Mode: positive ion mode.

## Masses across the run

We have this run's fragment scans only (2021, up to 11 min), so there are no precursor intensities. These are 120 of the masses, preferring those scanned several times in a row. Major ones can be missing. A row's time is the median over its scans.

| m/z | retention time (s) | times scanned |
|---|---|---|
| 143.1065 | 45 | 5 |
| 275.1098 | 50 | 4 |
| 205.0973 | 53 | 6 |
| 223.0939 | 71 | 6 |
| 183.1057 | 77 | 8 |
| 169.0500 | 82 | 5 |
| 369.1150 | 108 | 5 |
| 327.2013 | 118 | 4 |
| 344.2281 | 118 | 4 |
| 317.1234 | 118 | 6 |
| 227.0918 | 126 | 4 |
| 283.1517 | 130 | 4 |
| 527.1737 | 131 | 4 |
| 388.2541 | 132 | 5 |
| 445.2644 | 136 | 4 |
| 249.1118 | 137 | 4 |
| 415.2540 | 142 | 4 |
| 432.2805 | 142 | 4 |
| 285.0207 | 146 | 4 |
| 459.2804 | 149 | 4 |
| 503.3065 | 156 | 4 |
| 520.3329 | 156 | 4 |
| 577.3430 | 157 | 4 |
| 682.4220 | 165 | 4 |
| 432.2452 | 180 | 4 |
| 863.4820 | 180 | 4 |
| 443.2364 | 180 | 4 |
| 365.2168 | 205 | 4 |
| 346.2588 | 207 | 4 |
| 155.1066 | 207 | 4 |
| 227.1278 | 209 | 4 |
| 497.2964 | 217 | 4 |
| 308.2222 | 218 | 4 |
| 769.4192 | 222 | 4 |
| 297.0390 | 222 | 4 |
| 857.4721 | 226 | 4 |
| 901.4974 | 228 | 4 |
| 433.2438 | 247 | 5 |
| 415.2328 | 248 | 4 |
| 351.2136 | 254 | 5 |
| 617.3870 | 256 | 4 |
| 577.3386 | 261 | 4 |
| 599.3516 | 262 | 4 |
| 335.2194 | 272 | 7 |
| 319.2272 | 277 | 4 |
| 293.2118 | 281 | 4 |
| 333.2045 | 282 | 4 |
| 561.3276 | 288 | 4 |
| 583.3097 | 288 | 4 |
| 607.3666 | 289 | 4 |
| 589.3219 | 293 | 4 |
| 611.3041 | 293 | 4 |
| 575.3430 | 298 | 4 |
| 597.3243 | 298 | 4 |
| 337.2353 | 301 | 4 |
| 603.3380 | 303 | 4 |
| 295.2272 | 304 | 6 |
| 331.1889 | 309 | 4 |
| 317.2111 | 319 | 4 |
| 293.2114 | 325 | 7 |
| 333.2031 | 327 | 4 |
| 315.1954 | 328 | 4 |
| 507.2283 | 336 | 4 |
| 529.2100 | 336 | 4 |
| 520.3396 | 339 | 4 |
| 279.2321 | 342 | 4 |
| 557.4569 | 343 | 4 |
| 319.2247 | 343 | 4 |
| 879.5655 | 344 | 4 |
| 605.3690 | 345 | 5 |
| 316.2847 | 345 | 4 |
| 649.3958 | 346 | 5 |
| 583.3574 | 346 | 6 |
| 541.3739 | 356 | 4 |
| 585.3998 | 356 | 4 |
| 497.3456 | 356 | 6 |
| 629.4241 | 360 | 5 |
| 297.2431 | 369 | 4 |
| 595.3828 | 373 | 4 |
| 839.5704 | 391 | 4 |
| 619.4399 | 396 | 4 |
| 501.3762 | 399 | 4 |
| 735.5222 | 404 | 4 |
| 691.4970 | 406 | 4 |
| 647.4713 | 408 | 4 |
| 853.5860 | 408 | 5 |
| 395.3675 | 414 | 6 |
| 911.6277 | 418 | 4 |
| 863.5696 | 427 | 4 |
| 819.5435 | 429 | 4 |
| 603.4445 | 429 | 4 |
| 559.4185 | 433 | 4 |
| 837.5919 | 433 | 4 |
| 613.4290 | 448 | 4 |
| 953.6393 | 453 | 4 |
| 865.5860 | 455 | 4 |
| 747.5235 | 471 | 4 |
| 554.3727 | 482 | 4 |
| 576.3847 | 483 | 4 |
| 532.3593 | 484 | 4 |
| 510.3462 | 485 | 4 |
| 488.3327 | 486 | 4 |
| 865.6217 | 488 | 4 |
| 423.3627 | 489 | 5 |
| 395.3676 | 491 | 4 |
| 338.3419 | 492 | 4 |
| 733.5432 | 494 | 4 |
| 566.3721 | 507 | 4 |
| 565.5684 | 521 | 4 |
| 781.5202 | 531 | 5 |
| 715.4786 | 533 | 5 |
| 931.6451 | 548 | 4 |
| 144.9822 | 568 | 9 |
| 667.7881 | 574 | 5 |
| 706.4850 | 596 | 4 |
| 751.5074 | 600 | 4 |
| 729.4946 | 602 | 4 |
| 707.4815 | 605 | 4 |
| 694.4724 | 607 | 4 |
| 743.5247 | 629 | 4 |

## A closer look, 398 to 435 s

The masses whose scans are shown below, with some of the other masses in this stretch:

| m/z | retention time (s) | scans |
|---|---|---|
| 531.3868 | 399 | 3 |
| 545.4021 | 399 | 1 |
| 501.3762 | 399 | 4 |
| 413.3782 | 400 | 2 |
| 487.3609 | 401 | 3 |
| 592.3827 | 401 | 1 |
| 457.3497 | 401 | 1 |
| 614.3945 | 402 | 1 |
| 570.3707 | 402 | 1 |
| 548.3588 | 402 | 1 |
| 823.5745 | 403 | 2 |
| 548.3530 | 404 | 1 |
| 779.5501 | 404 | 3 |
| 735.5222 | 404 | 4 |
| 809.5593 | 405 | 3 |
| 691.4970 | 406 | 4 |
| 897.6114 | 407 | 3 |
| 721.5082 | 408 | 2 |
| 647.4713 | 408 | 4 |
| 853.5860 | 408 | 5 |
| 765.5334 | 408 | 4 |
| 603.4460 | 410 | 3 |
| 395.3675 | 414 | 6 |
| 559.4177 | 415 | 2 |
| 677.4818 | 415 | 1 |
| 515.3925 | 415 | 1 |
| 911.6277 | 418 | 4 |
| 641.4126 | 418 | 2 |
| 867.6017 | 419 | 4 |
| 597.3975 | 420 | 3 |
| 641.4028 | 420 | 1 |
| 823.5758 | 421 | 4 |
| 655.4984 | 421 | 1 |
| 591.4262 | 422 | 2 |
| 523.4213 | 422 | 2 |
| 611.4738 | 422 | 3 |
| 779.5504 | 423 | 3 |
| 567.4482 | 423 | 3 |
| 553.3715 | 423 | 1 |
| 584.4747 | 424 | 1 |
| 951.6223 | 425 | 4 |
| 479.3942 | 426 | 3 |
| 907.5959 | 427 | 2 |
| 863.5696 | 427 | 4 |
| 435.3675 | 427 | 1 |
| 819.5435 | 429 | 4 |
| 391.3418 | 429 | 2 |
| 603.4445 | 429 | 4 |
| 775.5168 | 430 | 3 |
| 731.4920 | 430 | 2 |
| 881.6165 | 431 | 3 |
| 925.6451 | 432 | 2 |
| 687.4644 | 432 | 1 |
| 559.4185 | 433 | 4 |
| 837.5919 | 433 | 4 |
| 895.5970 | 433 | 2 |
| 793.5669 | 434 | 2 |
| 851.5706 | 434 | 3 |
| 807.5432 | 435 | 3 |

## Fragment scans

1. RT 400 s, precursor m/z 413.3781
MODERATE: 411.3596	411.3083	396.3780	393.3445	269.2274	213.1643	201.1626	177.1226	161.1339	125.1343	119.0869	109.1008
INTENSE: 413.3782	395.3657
Assigned product ions: 395.3657 C29H47+, 213.1643 C16H21+. Composition C29H49O+; not identified further. Likely class: Steroids and steroid derivatives.
Possible structures for C29H48O [M+H]+ (probability):
- 25% 24-Methylenelophenol, C=C(CCC(C)C1CCC2C3=CCC4C(C)C(O)CCC4(C)C3CCC21C)C(C)C
- 7% 4alpha-Methylfecosterol, C=C(CCC(C)C1CCC2C3=C(CCC21C)C1(C)CCC(O)C(C)C1CC3)C(C)C
- 6% CC(C)CCCC(C)C1CCC2C3=CC=C4CCC(O)CCC4(C)C(CCC21C)C3
- 62% something else

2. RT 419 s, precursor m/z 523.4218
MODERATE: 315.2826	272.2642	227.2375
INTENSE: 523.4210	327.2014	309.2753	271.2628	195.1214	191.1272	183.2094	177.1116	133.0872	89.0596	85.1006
Ion formula probably C28H59O8+. A better scan would help confirm this.
Possible structures for C28H58O8 [M+H]+ (probability):
- 28% CCCCCCCCCCCCCCOCCOCCOCCOCCOCCOCCOCCO
- 72% something else

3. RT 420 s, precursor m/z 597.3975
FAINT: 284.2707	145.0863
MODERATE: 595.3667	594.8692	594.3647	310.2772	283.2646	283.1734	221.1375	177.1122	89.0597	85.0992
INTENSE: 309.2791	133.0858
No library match. No confident formula. Small ions: 133.0858 C6H13O3+, 89.0597 C4H9O2+. Possible markers: 133.0858 (polyethylene glycol unit), 89.0597 (polyethylene glycol unit).

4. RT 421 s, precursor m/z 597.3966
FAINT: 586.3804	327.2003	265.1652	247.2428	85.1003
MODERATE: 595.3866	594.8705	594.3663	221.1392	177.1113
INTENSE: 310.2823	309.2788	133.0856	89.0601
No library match. No confident formula. Small ions: 133.0856 C6H13O3+, 89.0601 C4H9O2+. Possible markers: 133.0856 (polyethylene glycol unit), 89.0601 (polyethylene glycol unit).

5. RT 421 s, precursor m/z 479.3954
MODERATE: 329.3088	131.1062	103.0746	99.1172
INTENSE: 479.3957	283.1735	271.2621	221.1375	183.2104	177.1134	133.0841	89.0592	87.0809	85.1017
Assigned product ions: 283.1735 C12H27O7+, 271.2621 C17H35O2+, 183.2104 C13H27+. C26H55O7+; most likely C26H54O7 as [M+H]+. No structure assigned. Likely class: Organooxygen compounds.
Possible structures for C26H54O7 [M+H]+ (probability):
- 26% 3,6,9,12,15,18-Hexaoxadotriacontan-1-ol, CCCCCCCCCCCCCCOCCOCCOCCOCCOCCOCCO
- 8% CCCCCCCCCCCCCOCCOCCOCCOCCOCCOCCOC
- 66% something else

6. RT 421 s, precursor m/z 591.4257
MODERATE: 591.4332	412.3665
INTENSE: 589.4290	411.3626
C35H59O7+; most likely C35H58O7 as [M+H]+. No structure assigned. Much of the strong signal is not assigned to this ion.

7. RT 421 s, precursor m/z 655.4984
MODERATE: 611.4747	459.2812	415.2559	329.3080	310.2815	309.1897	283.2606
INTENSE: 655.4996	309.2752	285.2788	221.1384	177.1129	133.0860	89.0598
Ion formula probably C34H71O11+. Likely class: Organooxygen compounds. A better scan would help confirm this.
Possible structures for C34H70O11 [M+H]+ (probability):
- 27% CCCCCCCCCCCCCCOCCOCCOCCOCCOCCOCCOCCOCCOCCOCCO
- 73% something else

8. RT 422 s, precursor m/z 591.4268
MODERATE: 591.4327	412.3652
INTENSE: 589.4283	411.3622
C35H59O7+; most likely C35H58O7 as [M+H]+. No structure assigned. Much of the strong signal is not assigned to this ion.

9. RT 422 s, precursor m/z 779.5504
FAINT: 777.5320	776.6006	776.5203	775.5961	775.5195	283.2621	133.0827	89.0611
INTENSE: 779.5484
Ion formula probably C39H80NaO13+. This ion alone may not settle the call.

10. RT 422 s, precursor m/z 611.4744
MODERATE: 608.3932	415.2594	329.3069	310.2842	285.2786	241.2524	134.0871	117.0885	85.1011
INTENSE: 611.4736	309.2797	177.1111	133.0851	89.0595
Composition C32H67O10+; not identified further. Likely class: Organooxygen compounds.

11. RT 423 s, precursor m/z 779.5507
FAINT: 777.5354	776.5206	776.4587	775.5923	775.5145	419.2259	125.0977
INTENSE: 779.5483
Ion formula probably C39H80NaO13+. This ion alone may not settle the call.

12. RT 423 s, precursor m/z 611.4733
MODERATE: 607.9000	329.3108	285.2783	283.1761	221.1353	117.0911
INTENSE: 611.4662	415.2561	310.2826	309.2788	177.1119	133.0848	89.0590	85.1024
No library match. No confident formula. Small ions: 117.0911 C6H13O2+, 89.0590 C4H9O2+. Possible markers: 89.0590 (polyethylene glycol unit).

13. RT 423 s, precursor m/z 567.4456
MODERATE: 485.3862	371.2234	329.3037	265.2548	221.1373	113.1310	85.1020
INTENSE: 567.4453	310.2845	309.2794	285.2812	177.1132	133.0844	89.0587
Ion formula probably C30H63O9+. A better scan would help confirm this.

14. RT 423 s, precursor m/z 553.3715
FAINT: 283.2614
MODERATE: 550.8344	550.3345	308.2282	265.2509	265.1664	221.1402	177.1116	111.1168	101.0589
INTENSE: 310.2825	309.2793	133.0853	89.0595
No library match. No confident formula. Small ions: 111.1168 C8H15+, 89.0595 C4H9O2+. Possible markers: 89.0595 (polyethylene glycol unit).

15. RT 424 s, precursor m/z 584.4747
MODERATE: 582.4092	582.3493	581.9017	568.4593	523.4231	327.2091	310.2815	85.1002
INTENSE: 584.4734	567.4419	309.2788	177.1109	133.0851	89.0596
Assigned product ions: 309.2788 C20H37O2+, 133.0851 C6H13O3+, 89.0596 C4H9O2+. [M+NH4]+ of C30H62O9; a weak lead is CCCCCCCCCCCCCCOCCOCCOCCOCCOCCOCCOCCOCCO or something close to it.

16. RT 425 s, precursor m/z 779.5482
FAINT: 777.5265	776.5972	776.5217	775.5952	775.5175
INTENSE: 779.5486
Ion formula probably C39H80NaO13+. This ion alone may not settle the call.

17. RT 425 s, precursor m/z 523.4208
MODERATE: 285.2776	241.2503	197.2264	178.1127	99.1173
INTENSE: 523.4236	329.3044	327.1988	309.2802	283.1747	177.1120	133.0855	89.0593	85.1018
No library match. No confident formula. Small ions: 99.1173 C7H15+, 89.0593 C4H9O2+. Possible markers: 89.0593 (polyethylene glycol unit).

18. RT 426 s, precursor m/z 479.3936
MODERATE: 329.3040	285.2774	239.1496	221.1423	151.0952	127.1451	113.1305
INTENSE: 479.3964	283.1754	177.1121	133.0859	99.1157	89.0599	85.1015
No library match. Candidate ion formulas, none certain: C26H55O7+ 0.68. If right, neutral C26H54O7, [M+H]+. Assuming C26H55O7+: peaks explained: 329.3040 C20H41O3+, 285.2774 C18H37O2+, 283.1754 C12H27O7+, 239.1496 C10H23O6+, 99.1157 C7H15+, 85.1015 C6H13+.

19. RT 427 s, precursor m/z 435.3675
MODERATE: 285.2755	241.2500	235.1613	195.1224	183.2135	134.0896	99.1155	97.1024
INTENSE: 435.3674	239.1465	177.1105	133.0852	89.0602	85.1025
Composition C24H51O6+; not identified further. A better scan would help confirm this.

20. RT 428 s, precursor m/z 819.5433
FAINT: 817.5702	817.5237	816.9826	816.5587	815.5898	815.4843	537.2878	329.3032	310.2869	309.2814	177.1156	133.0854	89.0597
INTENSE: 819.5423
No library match. No confident formula. Small ions: 89.0597 C4H9O2+. Possible markers: 89.0597 (polyethylene glycol unit).

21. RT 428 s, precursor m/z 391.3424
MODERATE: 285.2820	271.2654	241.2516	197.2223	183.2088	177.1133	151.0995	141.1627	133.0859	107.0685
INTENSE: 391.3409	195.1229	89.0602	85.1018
Assigned ions: 241.2516 C16H33O+, 195.1229 C8H19O5+, 141.1627 C10H21+, 85.1018 C6H13+. Ion formula probably C22H47O5+. Likely class: Organooxygen compounds.
Possible structures for C22H46O5 [M+H]+ (probability):
- 38% 2-[2-[2-(2-tetradecoxyethoxy)ethoxy]ethoxy]ethanol, CCCCCCCCCCCCCCOCCOCCOCCOCCO
- 4% 2-[2-[2-(2-tetradecan-6-yloxyethoxy)ethoxy]ethoxy]ethanol, CCCCCCCCC(CCCCC)OCCOCCOCCOCCO
- 58% something else

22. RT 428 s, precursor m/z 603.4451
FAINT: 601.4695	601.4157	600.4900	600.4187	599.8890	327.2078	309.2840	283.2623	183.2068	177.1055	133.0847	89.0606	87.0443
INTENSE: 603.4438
Ion formula probably C31H64NaO9+. This ion alone may not settle the call.

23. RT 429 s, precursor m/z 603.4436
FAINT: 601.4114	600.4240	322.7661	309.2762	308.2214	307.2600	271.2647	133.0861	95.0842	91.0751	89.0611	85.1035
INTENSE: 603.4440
Ion formula probably C31H64NaO9+. This ion alone may not settle the call.

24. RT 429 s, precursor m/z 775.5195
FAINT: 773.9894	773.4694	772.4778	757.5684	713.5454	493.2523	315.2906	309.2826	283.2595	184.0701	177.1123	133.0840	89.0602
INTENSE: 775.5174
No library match. No confident formula. Small ions: 89.0602 C4H9O2+. Possible markers: 89.0602 (polyethylene glycol unit).

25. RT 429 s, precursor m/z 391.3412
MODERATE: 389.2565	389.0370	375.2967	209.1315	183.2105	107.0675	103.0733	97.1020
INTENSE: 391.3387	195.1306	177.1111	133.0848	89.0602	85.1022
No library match. No confident formula. Small ions: 89.0602 C4H9O2+. Possible markers: 89.0602 (polyethylene glycol unit).

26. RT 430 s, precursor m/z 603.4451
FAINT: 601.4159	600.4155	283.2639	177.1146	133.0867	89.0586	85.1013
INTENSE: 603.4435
Ion formula probably C31H64NaO9+. This ion alone may not settle the call.

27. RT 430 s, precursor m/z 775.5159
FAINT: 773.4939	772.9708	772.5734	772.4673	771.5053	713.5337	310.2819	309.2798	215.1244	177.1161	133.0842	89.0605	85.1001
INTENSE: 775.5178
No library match. No confident formula.

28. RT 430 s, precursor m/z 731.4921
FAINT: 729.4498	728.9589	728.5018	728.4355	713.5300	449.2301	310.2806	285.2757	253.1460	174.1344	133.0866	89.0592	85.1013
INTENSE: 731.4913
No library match. No confident formula. Small ions: 174.1344 C6H16N5O+, 89.0592 C4H9O2+, 85.1013 C6H13+. Possible markers: 89.0592 (polyethylene glycol unit).

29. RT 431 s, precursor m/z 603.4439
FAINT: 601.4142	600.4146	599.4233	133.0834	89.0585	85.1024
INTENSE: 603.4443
Ion formula probably C31H64NaO9+. This ion alone may not settle the call.

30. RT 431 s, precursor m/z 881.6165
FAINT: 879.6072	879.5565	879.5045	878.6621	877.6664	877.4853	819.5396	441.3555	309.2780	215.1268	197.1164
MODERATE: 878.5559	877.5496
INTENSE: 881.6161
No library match. No confident formula.

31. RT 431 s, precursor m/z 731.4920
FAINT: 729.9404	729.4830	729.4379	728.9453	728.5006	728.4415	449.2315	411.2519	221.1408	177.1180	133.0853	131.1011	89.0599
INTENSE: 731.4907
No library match. No confident formula. Small ions: 89.0599 C4H9O2+. Possible markers: 89.0599 (polyethylene glycol unit).

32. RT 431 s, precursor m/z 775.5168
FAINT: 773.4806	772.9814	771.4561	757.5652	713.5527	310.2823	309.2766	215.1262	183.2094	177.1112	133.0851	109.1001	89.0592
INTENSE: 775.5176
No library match. No confident formula. Small ions: 89.0592 C4H9O2+. Possible markers: 89.0592 (polyethylene glycol unit).

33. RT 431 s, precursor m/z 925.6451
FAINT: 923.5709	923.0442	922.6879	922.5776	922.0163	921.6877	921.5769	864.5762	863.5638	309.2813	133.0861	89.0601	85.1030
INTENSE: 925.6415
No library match. No confident formula. Small ions: 133.0861 C6H13O3+, 89.0601 C4H9O2+. Possible markers: 133.0861 (polyethylene glycol unit), 89.0601 (polyethylene glycol unit).

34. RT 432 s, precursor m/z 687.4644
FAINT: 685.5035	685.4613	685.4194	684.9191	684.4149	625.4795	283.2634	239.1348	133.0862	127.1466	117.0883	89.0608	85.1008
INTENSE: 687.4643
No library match. No confident formula. Small ions: 133.0862 C6H13O3+, 85.1008 C6H13+. Possible markers: 133.0862 (polyethylene glycol unit).

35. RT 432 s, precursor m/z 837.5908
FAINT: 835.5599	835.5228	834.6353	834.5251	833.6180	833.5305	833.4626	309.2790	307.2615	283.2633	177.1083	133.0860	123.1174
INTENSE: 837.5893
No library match. No confident formula. Small ions: 133.0860 C6H13O3+. Possible markers: 133.0860 (polyethylene glycol unit).

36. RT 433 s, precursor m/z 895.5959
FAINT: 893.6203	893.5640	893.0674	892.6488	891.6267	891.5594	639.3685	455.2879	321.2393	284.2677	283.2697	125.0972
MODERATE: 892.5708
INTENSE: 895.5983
Ion formula probably C44H88NaO16+. This ion alone may not settle the call.

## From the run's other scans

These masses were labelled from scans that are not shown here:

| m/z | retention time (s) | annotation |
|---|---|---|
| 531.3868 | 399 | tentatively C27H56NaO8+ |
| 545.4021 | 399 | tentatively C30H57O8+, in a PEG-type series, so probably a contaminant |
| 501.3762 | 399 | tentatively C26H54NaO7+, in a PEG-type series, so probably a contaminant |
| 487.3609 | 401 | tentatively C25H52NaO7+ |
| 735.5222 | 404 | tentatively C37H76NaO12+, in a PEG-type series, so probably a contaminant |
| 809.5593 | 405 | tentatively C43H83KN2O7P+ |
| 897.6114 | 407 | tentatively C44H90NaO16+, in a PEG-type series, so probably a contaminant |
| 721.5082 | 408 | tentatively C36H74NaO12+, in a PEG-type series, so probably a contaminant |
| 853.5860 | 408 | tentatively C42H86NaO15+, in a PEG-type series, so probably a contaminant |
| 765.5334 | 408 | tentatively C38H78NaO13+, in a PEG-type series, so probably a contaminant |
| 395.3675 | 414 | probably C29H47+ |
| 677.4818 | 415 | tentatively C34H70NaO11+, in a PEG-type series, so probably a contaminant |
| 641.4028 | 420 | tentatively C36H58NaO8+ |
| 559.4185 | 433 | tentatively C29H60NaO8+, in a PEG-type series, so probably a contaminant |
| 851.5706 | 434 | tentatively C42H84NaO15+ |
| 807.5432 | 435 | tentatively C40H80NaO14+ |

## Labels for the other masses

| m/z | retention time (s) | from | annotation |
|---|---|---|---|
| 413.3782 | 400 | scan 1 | C29H49O+ |
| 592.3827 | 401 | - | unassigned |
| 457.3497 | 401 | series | probably a PEG-type polymer or detergent, in a series with steps of C2H4O |
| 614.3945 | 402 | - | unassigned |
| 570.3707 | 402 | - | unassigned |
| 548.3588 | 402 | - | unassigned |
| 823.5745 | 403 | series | probably a PEG-type polymer or detergent, in a series with steps of C2H4O |
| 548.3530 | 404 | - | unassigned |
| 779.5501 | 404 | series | probably a PEG-type polymer or detergent, in a series with steps of C2H4O |
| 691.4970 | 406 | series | probably a PEG-type polymer or detergent, in a series with steps of C2H4O |
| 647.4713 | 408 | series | probably a PEG-type polymer or detergent, in a series with steps of C2H4O |
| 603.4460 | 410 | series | probably a PEG-type polymer or detergent, in a series with steps of C2H4O |
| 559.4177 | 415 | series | probably a PEG-type polymer or detergent, in a series with steps of C2H4O |
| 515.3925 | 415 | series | probably a PEG-type polymer or detergent, in a series with steps of C2H4O |
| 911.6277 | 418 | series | probably a PEG-type polymer or detergent, in a series with steps of C2H4O |
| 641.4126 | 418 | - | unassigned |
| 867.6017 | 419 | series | probably a PEG-type polymer or detergent, in a series with steps of C2H4O |
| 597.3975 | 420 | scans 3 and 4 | unassigned |
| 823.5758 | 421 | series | probably a PEG-type polymer or detergent, in a series with steps of C2H4O |
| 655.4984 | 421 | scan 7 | tentatively C34H71O11+, in a PEG-type series, so probably a contaminant |
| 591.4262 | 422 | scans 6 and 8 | probably C35H58O7 [M+H]+ (the spectrum may be mixed) |
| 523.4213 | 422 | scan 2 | tentatively C28H59O8+, in a PEG-type series, so probably a contaminant |
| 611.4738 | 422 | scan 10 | C32H67O10+, in a PEG-type series, so probably a contaminant |
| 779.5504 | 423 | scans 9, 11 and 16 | tentatively C39H80NaO13+, in a PEG-type series, so probably a contaminant |
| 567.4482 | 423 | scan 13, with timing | probably [M+H]+ of the molecule that gives 584.4747 (tentatively CCCCCCCCCCCCCCOCCOCCOCCOCCOCCOCCOCCOCCO or an isomer), usually a lab contaminant |
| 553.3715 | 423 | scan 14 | unassigned |
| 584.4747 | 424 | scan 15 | tentatively CCCCCCCCCCCCCCOCCOCCOCCOCCOCCOCCOCCOCCO or an isomer, C30H62O9 [M+NH4]+, usually a lab contaminant |
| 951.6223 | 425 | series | probably a PEG-type polymer or detergent, in a series with steps of C2H4O |
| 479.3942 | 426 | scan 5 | probably C26H54O7 [M+H]+, in a PEG-type series, so probably a contaminant |
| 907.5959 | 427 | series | probably a PEG-type polymer or detergent, in a series with steps of C2H4O |
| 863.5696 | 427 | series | probably a PEG-type polymer or detergent, in a series with steps of C2H4O |
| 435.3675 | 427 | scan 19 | probably C24H51O6+, in a PEG-type series, so probably a contaminant |
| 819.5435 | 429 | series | probably a PEG-type polymer or detergent, in a series with steps of C2H4O |
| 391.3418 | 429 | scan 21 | tentatively C22H47O5+, in a PEG-type series, so probably a contaminant |
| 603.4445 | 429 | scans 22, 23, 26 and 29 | tentatively C31H64NaO9+, in a PEG-type series, so probably a contaminant |
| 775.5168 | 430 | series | probably a PEG-type polymer or detergent, in a series with steps of C2H4O |
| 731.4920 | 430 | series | probably a PEG-type polymer or detergent, in a series with steps of C2H4O |
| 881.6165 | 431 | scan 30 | unassigned |
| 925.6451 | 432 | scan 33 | unassigned |
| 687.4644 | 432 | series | probably a PEG-type polymer or detergent, in a series with steps of C2H4O |
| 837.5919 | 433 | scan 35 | unassigned |
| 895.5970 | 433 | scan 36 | tentatively C44H88NaO16+ |
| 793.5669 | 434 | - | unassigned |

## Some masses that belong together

- At 424 s, 2 masses probably come from one molecule, tentatively CCCCCCCCCCCCCCOCCOCCOCCOCCOCCOCCOCCOCCO or an isomer (C30H62O9), usually a lab contaminant: 584.4747 [M+NH4]+ and 567.4482 [M+H]+.